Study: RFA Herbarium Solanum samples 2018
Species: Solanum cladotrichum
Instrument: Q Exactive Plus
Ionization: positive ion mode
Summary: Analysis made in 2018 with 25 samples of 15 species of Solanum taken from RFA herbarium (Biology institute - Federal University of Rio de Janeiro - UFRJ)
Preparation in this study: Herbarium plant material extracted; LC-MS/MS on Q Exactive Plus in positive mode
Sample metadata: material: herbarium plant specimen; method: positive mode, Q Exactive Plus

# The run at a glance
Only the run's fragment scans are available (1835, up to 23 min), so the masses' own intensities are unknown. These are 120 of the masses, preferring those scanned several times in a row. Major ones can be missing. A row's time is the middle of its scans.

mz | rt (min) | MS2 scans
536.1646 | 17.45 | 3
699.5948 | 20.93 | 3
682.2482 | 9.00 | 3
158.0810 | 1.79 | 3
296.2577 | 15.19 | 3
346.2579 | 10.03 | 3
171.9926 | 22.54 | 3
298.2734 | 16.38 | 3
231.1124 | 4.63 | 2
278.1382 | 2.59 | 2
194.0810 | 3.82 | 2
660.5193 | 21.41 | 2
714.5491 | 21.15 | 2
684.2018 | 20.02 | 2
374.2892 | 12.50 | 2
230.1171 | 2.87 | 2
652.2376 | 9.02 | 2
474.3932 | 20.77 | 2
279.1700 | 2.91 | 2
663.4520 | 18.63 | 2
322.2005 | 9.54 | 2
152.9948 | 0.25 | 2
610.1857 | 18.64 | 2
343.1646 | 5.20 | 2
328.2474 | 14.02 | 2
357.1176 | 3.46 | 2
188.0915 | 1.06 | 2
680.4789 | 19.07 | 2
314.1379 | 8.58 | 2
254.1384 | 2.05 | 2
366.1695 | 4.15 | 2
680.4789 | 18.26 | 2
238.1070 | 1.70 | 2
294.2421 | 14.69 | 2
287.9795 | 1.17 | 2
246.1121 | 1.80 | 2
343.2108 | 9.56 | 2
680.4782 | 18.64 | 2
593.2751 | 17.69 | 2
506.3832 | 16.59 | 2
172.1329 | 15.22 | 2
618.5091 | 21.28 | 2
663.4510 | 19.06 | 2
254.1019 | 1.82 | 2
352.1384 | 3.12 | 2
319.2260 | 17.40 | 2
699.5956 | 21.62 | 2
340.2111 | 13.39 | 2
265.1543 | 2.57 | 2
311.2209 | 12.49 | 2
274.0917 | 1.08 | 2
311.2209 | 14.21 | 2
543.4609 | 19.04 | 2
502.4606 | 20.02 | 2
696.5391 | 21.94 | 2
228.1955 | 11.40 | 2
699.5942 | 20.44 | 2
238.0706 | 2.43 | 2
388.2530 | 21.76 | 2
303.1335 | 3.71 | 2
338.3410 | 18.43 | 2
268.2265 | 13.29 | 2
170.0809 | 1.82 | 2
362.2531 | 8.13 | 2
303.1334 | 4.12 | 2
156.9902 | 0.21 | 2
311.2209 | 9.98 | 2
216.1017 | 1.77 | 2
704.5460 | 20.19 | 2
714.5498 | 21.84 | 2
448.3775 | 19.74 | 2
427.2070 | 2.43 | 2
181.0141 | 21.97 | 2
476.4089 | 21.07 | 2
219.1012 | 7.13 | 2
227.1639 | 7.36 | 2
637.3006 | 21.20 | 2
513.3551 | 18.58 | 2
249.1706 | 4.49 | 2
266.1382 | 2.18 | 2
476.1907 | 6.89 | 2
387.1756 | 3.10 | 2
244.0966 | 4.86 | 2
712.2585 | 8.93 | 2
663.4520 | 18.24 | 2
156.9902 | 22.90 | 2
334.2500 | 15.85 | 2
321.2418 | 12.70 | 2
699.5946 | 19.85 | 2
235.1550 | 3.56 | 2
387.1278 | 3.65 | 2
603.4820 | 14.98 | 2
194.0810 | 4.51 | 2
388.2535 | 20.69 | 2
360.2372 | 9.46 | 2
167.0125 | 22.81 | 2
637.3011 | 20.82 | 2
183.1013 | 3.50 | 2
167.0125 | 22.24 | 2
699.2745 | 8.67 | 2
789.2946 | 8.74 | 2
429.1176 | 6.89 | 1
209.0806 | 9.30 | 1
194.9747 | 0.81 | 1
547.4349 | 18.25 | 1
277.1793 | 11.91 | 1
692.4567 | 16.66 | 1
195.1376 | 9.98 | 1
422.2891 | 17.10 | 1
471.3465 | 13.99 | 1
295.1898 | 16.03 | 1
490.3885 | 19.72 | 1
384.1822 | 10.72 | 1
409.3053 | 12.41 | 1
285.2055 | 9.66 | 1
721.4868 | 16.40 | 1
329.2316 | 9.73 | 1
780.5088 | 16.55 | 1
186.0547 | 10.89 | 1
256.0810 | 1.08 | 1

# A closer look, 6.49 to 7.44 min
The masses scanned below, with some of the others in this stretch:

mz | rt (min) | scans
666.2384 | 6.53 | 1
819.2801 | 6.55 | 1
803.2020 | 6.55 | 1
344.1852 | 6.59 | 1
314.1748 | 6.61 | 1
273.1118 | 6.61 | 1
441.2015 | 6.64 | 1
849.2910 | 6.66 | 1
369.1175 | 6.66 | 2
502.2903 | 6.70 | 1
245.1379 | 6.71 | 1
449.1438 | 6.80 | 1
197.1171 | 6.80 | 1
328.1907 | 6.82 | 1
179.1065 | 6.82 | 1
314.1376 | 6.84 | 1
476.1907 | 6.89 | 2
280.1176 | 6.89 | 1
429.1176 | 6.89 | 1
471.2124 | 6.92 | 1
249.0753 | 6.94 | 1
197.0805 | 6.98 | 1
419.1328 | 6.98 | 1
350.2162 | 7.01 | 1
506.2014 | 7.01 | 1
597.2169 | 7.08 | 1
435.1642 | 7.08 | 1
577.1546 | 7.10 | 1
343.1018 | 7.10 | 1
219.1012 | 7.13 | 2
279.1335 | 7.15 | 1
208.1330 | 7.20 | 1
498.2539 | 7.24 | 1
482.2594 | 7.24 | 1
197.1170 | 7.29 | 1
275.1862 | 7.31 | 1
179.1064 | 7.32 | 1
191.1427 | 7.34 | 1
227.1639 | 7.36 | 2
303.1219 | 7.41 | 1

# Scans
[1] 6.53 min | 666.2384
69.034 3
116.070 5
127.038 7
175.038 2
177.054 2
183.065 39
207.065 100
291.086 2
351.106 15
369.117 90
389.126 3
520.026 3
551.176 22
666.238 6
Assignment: Tentative formulas, best first: C31H40NO15+, score 0.78. If C31H40NO15+: fragments: 551.176 C26H31O13+, 369.117 C17H21O9+, 351.106 C17H19O8+, 207.065 C11H11O4+, 183.065 C9H11O4+, 127.038 C6H7O3+.

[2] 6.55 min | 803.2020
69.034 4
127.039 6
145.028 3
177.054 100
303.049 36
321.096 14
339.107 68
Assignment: The ion is C37H39O20+. Confidence 0.99. Likely class: Flavonoids.
Fragment ions: 127.039 C6H7O3+; 177.054 C10H9O3+; 303.049 C15H11O7+; 321.096 C16H17O7+; 339.107 C16H19O8+

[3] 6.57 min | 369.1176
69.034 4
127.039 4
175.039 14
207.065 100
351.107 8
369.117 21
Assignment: The ion is C17H21O9+. Confidence 1.00. Likely class: Cinnamic acids and derivatives.
Fragment ions: 127.039 C6H7O3+; 175.039 C10H7O3+ (loss of C7H14O6); 207.065 C11H11O4+ (loss of C6H10O5); 351.107 C17H19O8+ (loss of H2O); 369.117 precursor

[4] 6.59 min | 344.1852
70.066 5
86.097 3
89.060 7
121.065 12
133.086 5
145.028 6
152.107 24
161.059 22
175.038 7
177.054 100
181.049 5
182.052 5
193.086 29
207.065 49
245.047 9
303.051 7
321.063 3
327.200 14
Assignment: Tentative composition C20H26NO4+. Confidence 0.75.
Fragment ions: 70.066 C4H8N+; 121.065 C8H9O+; 145.028 C9H5O2+ (loss of C11H21NO2); 152.107 C9H14NO+ (loss of C11H12O3); 161.059 C10H9O2+ (loss of C10H17NO2); 175.038 C10H7O3+ (loss of C10H19NO); 177.054 C10H9O3+ (loss of C10H17NO); 181.049 C9H9O4+ (loss of C11H17N); 193.086 C11H13O3+ (loss of C9H13NO); 207.065 C11H11O4+ (loss of C9H15N)

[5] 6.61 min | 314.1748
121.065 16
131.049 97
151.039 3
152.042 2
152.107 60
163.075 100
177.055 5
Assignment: The ion is C19H24NO3+. Confidence 0.94.
Fragment ions: 121.065 C8H9O+ (loss of C11H15NO2); 131.049 C9H7O+ (loss of C10H17NO2); 152.107 C9H14NO+ (loss of C10H10O2); 163.075 C10H11O2+ (loss of C9H13NO); 177.055 C10H9O3+ (loss of C9H15N)

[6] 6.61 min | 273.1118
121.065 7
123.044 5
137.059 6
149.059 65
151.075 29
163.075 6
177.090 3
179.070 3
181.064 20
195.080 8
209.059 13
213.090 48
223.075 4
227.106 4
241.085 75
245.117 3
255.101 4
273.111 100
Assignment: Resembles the [M+H]+ spectrum of Rhapontigenin (COc1ccc(C=Cc2cc(O)cc(O)c2)cc1O, m/z 259.0965); the precursor differs by +CH2. (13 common, 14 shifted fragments) Ion C16H17O4+, neutral C16H16O4. Reads as one more CH2 (methylated form or homolog). Treat the relationship as a lead only.
Fragment ions: 121.065 C8H9O+ (loss of C8H8O3); 123.044 C7H7O2+ (loss of C9H10O2); 137.059 C8H9O2+ (loss of C8H8O2); 149.059 C9H9O2+ (loss of C7H8O2); 151.075 C9H11O2+ (loss of C7H6O2); 163.075 C10H11O2+ (loss of C6H6O2); 181.064 C13H9O+ (loss of C3H8O3); 195.080 C14H11O+ (loss of C2H6O3); 209.059 C14H9O2+; 213.090 C14H13O2+ (loss of C2H4O2); 223.075 C15H11O2+; 227.106 C15H15O2+ (loss of CH2O2); 241.085 C15H13O3+ (loss of CH4O); 245.117 C15H17O3+ (loss of CO); 255.101 C16H15O3+ (loss of H2O); 273.111 precursor

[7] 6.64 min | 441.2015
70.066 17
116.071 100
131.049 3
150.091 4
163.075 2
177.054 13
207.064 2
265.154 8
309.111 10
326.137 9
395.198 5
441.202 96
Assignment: Tentative composition C24H29N2O6+. Confidence 0.59.
Fragment ions: 70.066 C4H8N+; 116.071 C5H10NO2+; 177.054 C10H9O3+; 265.154 C14H21N2O3+ (loss of C10H8O3); 309.111 C19H17O4+ (loss of C5H12N2O2); 326.137 C19H20NO4+ (loss of C5H9NO2); 441.202 precursor

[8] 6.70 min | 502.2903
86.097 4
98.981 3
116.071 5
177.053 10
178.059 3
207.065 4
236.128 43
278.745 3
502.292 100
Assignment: Fragments with one fitting formula: 116.071 C5H10NO2+, 86.097 C5H12N+. Tentative formulas, best first: C27H40N3O6+, score 0.38.

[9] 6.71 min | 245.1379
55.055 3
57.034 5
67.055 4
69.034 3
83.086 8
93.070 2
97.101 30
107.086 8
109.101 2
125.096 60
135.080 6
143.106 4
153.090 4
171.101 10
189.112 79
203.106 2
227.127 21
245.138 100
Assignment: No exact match. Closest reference: Diethyl 2-methyl-3-oxosuccinate, CCOC(=O)C(=O)C(C)C(=O)OCC ([M+H]+ 203.0914), shifted by +42.0470 (+C3H6). 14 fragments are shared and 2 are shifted. Likely C12H20O5, observed as [M+H]+. The link is tentative.
Fragment ions: 55.055 C4H7+ (loss of C8H14O5); 57.034 C3H5O+ (loss of C9H16O4); 67.055 C5H7+ (loss of C7H14O5); 69.034 C4H5O+ (loss of C8H16O4); 83.086 C6H11+ (loss of C6H10O5); 93.070 C7H9+ (loss of C5H12O5); 97.101 C7H13+ (loss of C5H8O5); 107.086 C8H11+ (loss of C4H10O5); 109.101 C8H13+ (loss of C4H8O5); 125.096 C8H13O+ (loss of C4H8O4); 135.080 C9H11O+; 153.090 C9H13O2+ (loss of C3H8O3); 171.101 C9H15O3+ (loss of C3H6O2); 189.112 C9H17O4+ (loss of C3H4O); 245.138 precursor

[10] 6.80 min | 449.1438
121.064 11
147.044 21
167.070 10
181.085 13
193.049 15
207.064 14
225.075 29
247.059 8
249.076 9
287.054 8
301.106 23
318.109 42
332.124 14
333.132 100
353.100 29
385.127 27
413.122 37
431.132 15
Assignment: C22H25O10+; most likely C22H24O10 as [M+H]+. No structure assigned. Confidence 0.89.
Possible structures for C22H24O10 [M+H]+ (probability): COc1cc(C2C(C(=O)O)C(C(=O)O)C2c2cc(OC)c(O)c(OC)c2)cc(OC)c1O (in silico) (0.14); something else (0.86)
Fragment ions: 121.064 C8H9O+; 147.044 C9H7O2+; 167.070 C9H11O3+; 181.085 C10H13O3+; 193.049 C10H9O4+; 207.064 C11H11O4+; 225.075 C11H13O5+; 247.059 C13H11O5+; 249.076 C13H13O5+; 287.054 C15H11O6+ (loss of C7H14O4); 301.106 C17H17O5+ (loss of C5H8O5); 318.109 C17H18O6+•; 333.132 C18H21O6+ (loss of C4H4O4); 353.100 C20H17O6+; 385.127 C21H21O7+ (loss of CH2O2 + H2O); 413.122 C22H21O8+ (loss of 2 H2O); 431.132 C22H23O9+ (loss of H2O)

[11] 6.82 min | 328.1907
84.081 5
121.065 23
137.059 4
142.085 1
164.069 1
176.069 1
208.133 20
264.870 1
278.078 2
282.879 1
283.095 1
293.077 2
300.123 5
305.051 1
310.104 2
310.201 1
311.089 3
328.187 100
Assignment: Tentative formulas, best first: C20H26NO3+, score 0.68. If right, neutral C20H25NO3, [M+H]+. If C20H26NO3+: fragments: 208.133 C12H18NO2+, 142.085 C7H12NO2+, 137.059 C8H9O2+, 121.065 C8H9O+, 84.081 C5H10N+.

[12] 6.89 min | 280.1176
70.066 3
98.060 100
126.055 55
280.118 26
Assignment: C14H18NO5+; most likely C14H17NO5 as [M+H]+. No structure assigned. Confidence 0.83.
Fragment ions: 98.060 C5H8NO+ (loss of C9H10O4); 126.055 C6H8NO2+ (loss of C8H10O3); 280.118 precursor

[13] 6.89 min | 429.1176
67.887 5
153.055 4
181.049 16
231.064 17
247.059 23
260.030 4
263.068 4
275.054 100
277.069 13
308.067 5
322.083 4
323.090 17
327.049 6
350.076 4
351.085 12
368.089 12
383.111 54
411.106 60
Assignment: The ion is C22H21O9+. Confidence 1.00.
Fragment ions: 153.055 C8H9O3+; 181.049 C9H9O4+; 231.064 C13H11O4+ (loss of C9H10O5); 247.059 C13H11O5+ (loss of C9H10O4); 275.054 C14H11O6+ (loss of C8H10O3); 277.069 C14H13O6+ (loss of C8H8O3); 323.090 C19H15O5+ (loss of C3H6O4); 327.049 C17H11O7+ (loss of C5H10O2); 368.089 C20H16O7+•; 383.111 C21H19O7+ (loss of CH2O2); 411.106 C22H19O8+ (loss of H2O)

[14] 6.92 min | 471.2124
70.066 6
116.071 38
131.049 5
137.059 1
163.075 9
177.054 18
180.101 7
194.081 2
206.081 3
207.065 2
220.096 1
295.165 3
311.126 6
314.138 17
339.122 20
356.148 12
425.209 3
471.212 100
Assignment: Tentative formulas, best first: C25H31N2O7+, score 0.58. If right, neutral C25H30N2O7, [M+H]+. If C25H31N2O7+: assigned product ions: 356.148 C20H22NO5+, 339.122 C20H19O5+, 314.138 C18H20NO4+, 311.126 C19H19O4+, 295.165 C15H23N2O4+, 207.065 C11H11O4+, 206.081 C11H12NO3+, 194.081 C10H12NO3+, 180.101 C10H14NO2+, 177.054 C10H9O3+, 163.075 C10H11O2+, 131.049 C9H7O+, 116.071 C5H10NO2+, 70.066 C4H8N+.

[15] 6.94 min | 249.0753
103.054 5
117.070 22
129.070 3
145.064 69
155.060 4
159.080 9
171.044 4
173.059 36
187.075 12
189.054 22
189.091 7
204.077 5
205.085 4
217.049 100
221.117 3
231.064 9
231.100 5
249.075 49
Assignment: C13H13O5+; most likely C13H12O5 as [M+H]+. No structure assigned. Confidence 0.77.
Fragment ions: 103.054 C8H7+ (loss of C5H6O5); 117.070 C9H9+ (loss of C4H4O5); 145.064 C10H9O+ (loss of C3H4O4); 159.080 C11H11O+ (loss of C2H2O4); 171.044 C11H7O2+ (loss of C2H6O3); 173.059 C11H9O2+ (loss of C2H4O3); 187.075 C12H11O2+ (loss of CH2O3); 189.054 C11H9O3+ (loss of C2H4O2); 217.049 C12H9O4+ (loss of CH4O); 231.064 C13H11O4+ (loss of H2O); 249.075 precursor

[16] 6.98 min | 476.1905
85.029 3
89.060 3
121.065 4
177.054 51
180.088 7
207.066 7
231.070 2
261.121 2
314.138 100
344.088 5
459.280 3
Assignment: C24H30NO9+; most likely C24H29NO9 as [M+H]+. No structure assigned. Confidence 0.96. Likely class: Organooxygen compounds.
Possible structures for C24H29NO9 [M+H]+ (probability): COc1cc(C=CC(=O)NCCc2ccc(O)cc2)ccc1OC1OC(CO)C(O)C(O)C1O (0.47); N-feruloyl tyramine-4-O-glucoside, COc1cc(C=CC(=O)NCCc2ccc(OC3OC(CO)C(O)C(O)C3O)cc2)ccc1O (0.30); something else (0.23)
Fragment ions: 121.065 C8H9O+; 177.054 C10H9O3+; 207.066 C11H11O4+; 314.138 C18H20NO4+ (loss of C6H10O5)

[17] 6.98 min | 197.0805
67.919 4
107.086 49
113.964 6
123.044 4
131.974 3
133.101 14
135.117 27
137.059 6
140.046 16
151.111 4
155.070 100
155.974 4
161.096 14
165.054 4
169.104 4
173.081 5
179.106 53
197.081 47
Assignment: C10H13O4+; most likely C10H12O4 as [M+H]+. No structure assigned. Confidence 0.94.
Possible structures for C10H12O4 [M+H]+ (probability): 3',5'-Dimethoxy-4'-hydroxyacetophenone, COc1cc(C(C)=O)cc(OC)c1O (0.14); 1-(3-hydroxy-4,5-dimethoxyphenyl)ethanone, COc1cc(C(C)=O)cc(O)c1OC (0.04); something else (0.82)
Fragment ions: 107.086 C8H11+ (loss of C2H2O4); 137.059 C8H9O2+ (loss of C2H4O2); 140.046 C7H8O3+•; 155.070 C8H11O3+ (loss of C2H2O); 197.081 precursor

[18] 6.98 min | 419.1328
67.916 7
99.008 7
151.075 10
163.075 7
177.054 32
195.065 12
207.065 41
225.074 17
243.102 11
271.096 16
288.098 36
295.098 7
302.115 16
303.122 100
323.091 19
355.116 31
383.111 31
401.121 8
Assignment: C21H23O9+; most likely C21H22O9 as [M+H]+. No structure assigned. Confidence 0.94.
Fragment ions: 99.008 C4H3O3+; 151.075 C9H11O2+; 163.075 C10H11O2+; 177.054 C10H9O3+; 195.065 C10H11O4+; 207.065 C11H11O4+; 243.102 C15H15O3+ (loss of C6H8O6); 271.096 C16H15O4+ (loss of C5H8O5); 288.098 C16H16O5+•; 302.115 C17H18O5+•; 303.122 C17H19O5+ (loss of C4H4O4); 323.091 C19H15O5+; 355.116 C20H19O6+ (loss of CH2O2 + H2O); 383.111 C21H19O7+ (loss of 2 H2O)

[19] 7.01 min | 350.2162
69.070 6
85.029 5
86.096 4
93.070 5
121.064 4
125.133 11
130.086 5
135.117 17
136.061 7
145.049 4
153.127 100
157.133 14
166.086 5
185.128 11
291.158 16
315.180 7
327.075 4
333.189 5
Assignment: Tentative formulas, best first: C16H32NO7+, score 0.79. If C16H32NO7+: fragment formulas: 333.189 C16H29O7+, 315.180 C16H27O6+, 166.086 C9H12NO2+, 153.127 C10H17O+, 145.049 C6H9O4+, 135.117 C10H15+, 125.133 C9H17+, 121.064 C8H9O+, 93.070 C7H9+, 85.029 C4H5O2+, 69.070 C5H9+.

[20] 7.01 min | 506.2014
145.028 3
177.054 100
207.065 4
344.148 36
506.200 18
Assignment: The ion is C25H32NO10+. Confidence 0.99. Likely class: Organooxygen compounds.
Fragment ions: 177.054 C10H9O3+; 344.148 C19H22NO5+ (loss of C6H10O5); 506.200 precursor

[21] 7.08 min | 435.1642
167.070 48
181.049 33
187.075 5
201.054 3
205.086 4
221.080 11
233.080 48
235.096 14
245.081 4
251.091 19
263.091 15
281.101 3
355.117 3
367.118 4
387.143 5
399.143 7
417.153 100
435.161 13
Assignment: The ion is C22H27O9+. Confidence 1.00. Likely class: Furanoid lignans.
Fragment ions: 167.070 C9H11O3+; 181.049 C9H9O4+; 187.075 C12H11O2+; 205.086 C12H13O3+; 221.080 C12H13O4+; 233.080 C13H13O4+; 235.096 C13H15O4+; 251.091 C13H15O5+ (loss of C9H12O4); 263.091 C14H15O5+ (loss of C8H12O4); 367.118 C21H19O6+; 387.143 C21H23O7+ (loss of CH4O2); 399.143 C22H23O7+ (loss of 2 H2O); 417.153 C22H25O8+ (loss of H2O); 435.161 precursor

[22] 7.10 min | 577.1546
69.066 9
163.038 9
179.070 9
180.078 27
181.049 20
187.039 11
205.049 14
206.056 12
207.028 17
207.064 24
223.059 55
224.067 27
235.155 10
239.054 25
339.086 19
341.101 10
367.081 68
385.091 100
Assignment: The ion is C27H29O14+. Confidence 0.96. Likely class: Organooxygen compounds.
Fragment ions: 163.038 C9H7O3+; 179.070 C10H11O3+; 180.078 C10H12O3+•; 181.049 C9H9O4+; 187.039 C11H7O3+; 205.049 C11H9O4+; 206.056 C11H10O4+•; 207.028 C10H7O5+; 207.064 C11H11O4+; 223.059 C11H11O5+; 224.067 C11H12O5+•; 239.054 C11H11O6+; 339.086 C19H15O6+; 341.101 C19H17O6+; 367.081 C20H15O7+; 385.091 C20H17O8+ (loss of C7H12O6)

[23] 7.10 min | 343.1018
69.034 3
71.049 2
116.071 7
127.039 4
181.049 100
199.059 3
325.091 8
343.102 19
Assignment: The ion is C15H19O9+. Confidence 1.00.
Fragment ions: 127.039 C6H7O3+; 181.049 C9H9O4+ (loss of C6H10O5); 325.091 C15H17O8+ (loss of H2O); 343.102 precursor

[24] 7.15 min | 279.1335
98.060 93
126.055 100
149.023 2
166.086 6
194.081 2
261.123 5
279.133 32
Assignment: C14H19N2O4+; most likely C14H18N2O4 as [M+H]+. No structure assigned. Confidence 0.84.
Fragment ions: 98.060 C5H8NO+ (loss of C9H11NO3); 126.055 C6H8NO2+ (loss of C8H11NO2); 166.086 C9H12NO2+ (loss of C5H7NO2); 261.123 C14H17N2O3+ (loss of H2O); 279.133 precursor

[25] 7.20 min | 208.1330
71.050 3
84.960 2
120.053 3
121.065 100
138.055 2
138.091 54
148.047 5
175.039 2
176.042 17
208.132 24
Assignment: The ion is C12H18NO2+. Confidence 1.00.
Fragment ions: 121.065 C8H9O+ (loss of C4H9NO); 138.091 C8H12NO+ (loss of C4H6O); 208.132 precursor

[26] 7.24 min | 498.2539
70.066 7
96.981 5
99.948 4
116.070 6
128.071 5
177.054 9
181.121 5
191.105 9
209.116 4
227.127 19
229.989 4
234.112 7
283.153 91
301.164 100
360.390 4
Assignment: C21H40NO12+; most likely C21H36O12 as [M+NH4]+. No structure assigned. Confidence 0.94.
Fragment ions: 177.054 C10H9O3+; 181.121 C11H17O2+; 209.116 C12H17O3+; 227.127 C12H19O4+; 234.112 C13H16NO3+; 301.164 C15H25O6+ (loss of C6H15NO6)

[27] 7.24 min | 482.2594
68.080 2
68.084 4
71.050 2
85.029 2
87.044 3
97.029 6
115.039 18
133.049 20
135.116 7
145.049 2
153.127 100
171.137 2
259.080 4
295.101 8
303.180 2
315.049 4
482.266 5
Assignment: C21H40NO11+; most likely C21H36O11 as [M+NH4]+. No structure assigned. Confidence 0.95.
Possible structures for C21H36O11 [M+NH4]+ (probability): C=CC1(C)CCC(C(C)(C)OC2OC(COC3OCC(O)(CO)C3O)C(O)C(O)C2O)O1 (0.13); CC1(C)C2CCC(O)(COC3OC(COC4OCC(O)(CO)C4O)C(O)C(O)C3O)C1C2 (0.04); CC1(C)OC2(C)CCC1CC2OC1OC(COC2OCC(O)(CO)C2O)C(O)C(O)C1O (0.04); Linalool oxide D 3-[apiosyl-(1->6)-glucoside], C=CC1(C)CCC(OC2OC(COC3OCC(O)(CO)C3O)C(O)C(O)C2O)C(C)(C)O1 (0.04); something else (0.75)
Fragment ions: 97.029 C5H5O2+; 115.039 C5H7O3+; 133.049 C5H9O4+; 135.116 C10H15+; 153.127 C10H17O+; 259.080 C11H15O7+; 295.101 C11H19O9+ (loss of C10H21NO2)

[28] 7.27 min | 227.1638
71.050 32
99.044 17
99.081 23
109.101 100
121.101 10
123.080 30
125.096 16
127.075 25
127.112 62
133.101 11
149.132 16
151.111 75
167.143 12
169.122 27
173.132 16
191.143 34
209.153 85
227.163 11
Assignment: C13H23O3+; most likely C13H22O3 as [M+H]+. No structure assigned. Confidence 0.90.
Possible structures for C13H22O3 [M+H]+ (probability): 6,6-dimethyl-2,5,10-undecanetrione, CC(=O)CCCC(C)(C)C(=O)CCC(C)=O (0.19); something else (0.81)
Fragment ions: 71.050 C4H7O+ (loss of C9H16O2); 99.044 C5H7O2+ (loss of C8H16O); 99.081 C6H11O+ (loss of C7H12O2); 109.101 C8H13+ (loss of C5H10O3); 121.101 C9H13+ (loss of C4H10O3); 123.080 C8H11O+ (loss of C5H12O2); 125.096 C8H13O+ (loss of C5H10O2); 127.075 C7H11O2+ (loss of C6H12O); 127.112 C8H15O+ (loss of C5H8O2); 133.101 C10H13+; 149.132 C11H17+ (loss of C2H6O3); 151.111 C10H15O+ (loss of C3H8O2); 167.143 C11H19O+ (loss of C2H4O2); 169.122 C10H17O2+ (loss of C3H6O); 173.132 C13H17+ (loss of 3 H2O); 191.143 C13H19O+ (loss of 2 H2O); 209.153 C13H21O2+ (loss of H2O); 227.163 precursor

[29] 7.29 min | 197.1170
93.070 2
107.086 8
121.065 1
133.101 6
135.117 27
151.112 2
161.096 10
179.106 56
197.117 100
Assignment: Neutral formula C11H16O3 ([M+H]+); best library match Loliolide, SMILES CC1(C)CC(O)CC2(C)OC(=O)C=C12.
Fragment ions: 93.070 C7H9+ (loss of C4H8O3); 107.086 C8H11+ (loss of C3H6O3); 121.065 C8H9O+ (loss of C3H8O2); 133.101 C10H13+ (loss of CH2O2 + H2O); 135.117 C10H15+ (loss of CH2O3); 151.112 C10H15O+ (loss of CH2O2); 161.096 C11H13O+ (loss of 2 H2O); 179.106 C11H15O2+ (loss of H2O); 197.117 precursor

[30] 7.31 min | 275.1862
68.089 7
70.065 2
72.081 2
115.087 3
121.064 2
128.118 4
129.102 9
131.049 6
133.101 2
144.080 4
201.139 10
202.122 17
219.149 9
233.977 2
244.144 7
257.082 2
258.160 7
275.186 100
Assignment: C15H23N4O+; most likely C15H22N4O as [M+H]+. No structure assigned. Confidence 0.88. Likely class: Cinnamic acids and derivatives.
Possible structures for C15H22N4O [M+H]+ (probability): CNC(=N)NCCCCNC(=O)C=Cc1ccccc1 (in silico) (0.19); something else (0.81)
Fragment ions: 70.065 C4H8N+; 72.081 C4H10N+; 115.087 C5H11N2O+ (loss of C10H12N2); 121.064 C8H9O+ (loss of C7H14N4); 128.118 C6H14N3+ (loss of C9H9NO); 129.102 C6H13N2O+ (loss of C9H10N2); 131.049 C9H7O+ (loss of C6H16N4); 133.101 C10H13+ (loss of C5H10N4O); 144.080 C10H10N+ (loss of C5H13N3O); 201.139 C13H17N2+ (loss of C2H6N2O); 202.122 C13H16NO+ (loss of C2H7N3); 219.149 C13H19N2O+ (loss of C2H4N2); 244.144 C14H18N3O+ (loss of CH5N); 258.160 C15H20N3O+ (loss of NH3); 275.186 precursor

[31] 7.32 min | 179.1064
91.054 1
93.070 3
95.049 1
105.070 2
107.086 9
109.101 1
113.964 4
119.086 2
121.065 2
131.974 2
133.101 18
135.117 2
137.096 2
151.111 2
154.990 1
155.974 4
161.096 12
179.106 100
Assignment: Comes out with scan 29, and together they fit one molecule, C11H16O3, as [M+H]+ there and [M+H-H2O]+ here. So this ion is probably C11H15O2+.
Fragment ions: 91.054 C7H7+ (loss of C4H8O2); 93.070 C7H9+ (loss of C4H6O2); 95.049 C6H7O+ (loss of C5H8O); 105.070 C8H9+ (loss of C3H6O2); 107.086 C8H11+ (loss of C3H4O2); 109.101 C8H13+ (loss of C3H2O2); 119.086 C9H11+ (loss of C2H4O2); 121.065 C8H9O+ (loss of C3H6O); 133.101 C10H13+ (loss of CH2O2); 135.117 C10H15+ (loss of CO2); 137.096 C9H13O+ (loss of C2H2O); 151.111 C10H15O+ (loss of CO); 161.096 C11H13O+ (loss of H2O); 179.106 precursor

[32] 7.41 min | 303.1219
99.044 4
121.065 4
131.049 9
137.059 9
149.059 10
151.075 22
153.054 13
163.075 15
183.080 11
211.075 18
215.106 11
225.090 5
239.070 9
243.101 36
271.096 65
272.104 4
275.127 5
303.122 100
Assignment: The ion is C17H19O5+. Confidence 1.00.
Fragment ions: 99.044 C5H7O2+; 121.065 C8H9O+ (loss of C9H10O4); 131.049 C9H7O+ (loss of C8H12O4); 137.059 C8H9O2+ (loss of C9H10O3); 149.059 C9H9O2+ (loss of C8H10O3); 151.075 C9H11O2+ (loss of C8H8O3); 153.054 C8H9O3+ (loss of C9H10O2); 163.075 C10H11O2+ (loss of C7H8O3); 183.080 C13H11O+ (loss of C4H8O4); 211.075 C14H11O2+ (loss of C3H8O3); 215.106 C14H15O2+ (loss of C3H4O3); 225.090 C15H13O2+ (loss of C2H6O3); 239.070 C15H11O3+; 243.101 C15H15O3+ (loss of C2H4O2); 271.096 C16H15O4+ (loss of CH4O); 275.127 C16H19O4+ (loss of CO); 303.122 precursor

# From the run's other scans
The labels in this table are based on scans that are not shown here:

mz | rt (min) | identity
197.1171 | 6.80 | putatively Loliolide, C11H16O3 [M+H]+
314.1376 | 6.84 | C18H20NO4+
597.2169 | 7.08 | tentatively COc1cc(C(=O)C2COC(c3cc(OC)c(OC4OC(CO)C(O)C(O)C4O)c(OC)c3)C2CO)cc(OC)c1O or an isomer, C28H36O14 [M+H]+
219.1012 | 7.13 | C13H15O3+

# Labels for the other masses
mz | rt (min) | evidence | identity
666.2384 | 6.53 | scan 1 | no label
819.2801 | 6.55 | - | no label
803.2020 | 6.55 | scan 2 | C37H39O20+
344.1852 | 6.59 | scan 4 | tentatively C20H26NO4+
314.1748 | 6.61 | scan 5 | C19H24NO3+
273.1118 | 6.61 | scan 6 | probably C16H16O4 [M+H]+
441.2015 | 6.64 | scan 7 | tentatively C24H29N2O6+
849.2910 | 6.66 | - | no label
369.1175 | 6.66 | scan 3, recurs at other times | C17H21O9+ (perhaps background, or a peak's tail)
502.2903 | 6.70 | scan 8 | no label
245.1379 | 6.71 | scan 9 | probably C12H20O5 [M+H]+
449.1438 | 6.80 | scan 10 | probably C22H24O10 [M+H]+
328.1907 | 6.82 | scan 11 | no label
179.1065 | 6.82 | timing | probably [M+H-H2O]+ of the molecule that gives 197.1171 (putatively Loliolide)
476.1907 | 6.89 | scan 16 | probably C24H29NO9 [M+H]+
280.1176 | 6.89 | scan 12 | probably C14H17NO5 [M+H]+
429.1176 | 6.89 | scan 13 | C22H21O9+
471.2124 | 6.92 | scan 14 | no label
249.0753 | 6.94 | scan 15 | probably C13H12O5 [M+H]+
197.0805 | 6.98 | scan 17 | probably C10H12O4 [M+H]+
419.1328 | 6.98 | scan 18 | probably C21H22O9 [M+H]+
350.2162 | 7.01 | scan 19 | no label
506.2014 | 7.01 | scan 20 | C25H32NO10+
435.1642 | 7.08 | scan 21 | C22H27O9+
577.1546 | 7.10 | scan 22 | C27H29O14+
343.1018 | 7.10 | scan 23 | C15H19O9+
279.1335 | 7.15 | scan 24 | probably C14H18N2O4 [M+H]+
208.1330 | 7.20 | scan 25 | C12H18NO2+
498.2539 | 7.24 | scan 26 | probably C21H36O12 [M+NH4]+
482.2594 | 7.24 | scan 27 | probably C21H36O11 [M+NH4]+
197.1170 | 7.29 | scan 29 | putatively Loliolide, C11H16O3 [M+H]+
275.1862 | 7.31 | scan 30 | probably C15H22N4O [M+H]+
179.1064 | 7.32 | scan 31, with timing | probably [M+H-H2O]+ of the molecule that gives 197.1170 (putatively Loliolide)
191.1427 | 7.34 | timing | probably [M+H-2H2O]+ of the molecule that gives 227.1639 (C13H22O3)
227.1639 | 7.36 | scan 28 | probably C13H22O3 [M+H]+
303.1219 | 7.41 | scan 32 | C17H19O5+

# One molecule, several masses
- At 6.80 min, 2 masses probably come from one molecule, putatively Loliolide (C11H16O3): 197.1171 [M+H]+ and 179.1065 [M+H-H2O]+.
- At 7.29 min, 2 masses probably come from one molecule, putatively Loliolide (C11H16O3): 197.1170 [M+H]+ and 179.1064 [M+H-H2O]+.
- At 7.36 min, 2 masses probably come from one molecule, C13H22O3: 227.1639 [M+H]+ and 191.1427 [M+H-2H2O]+.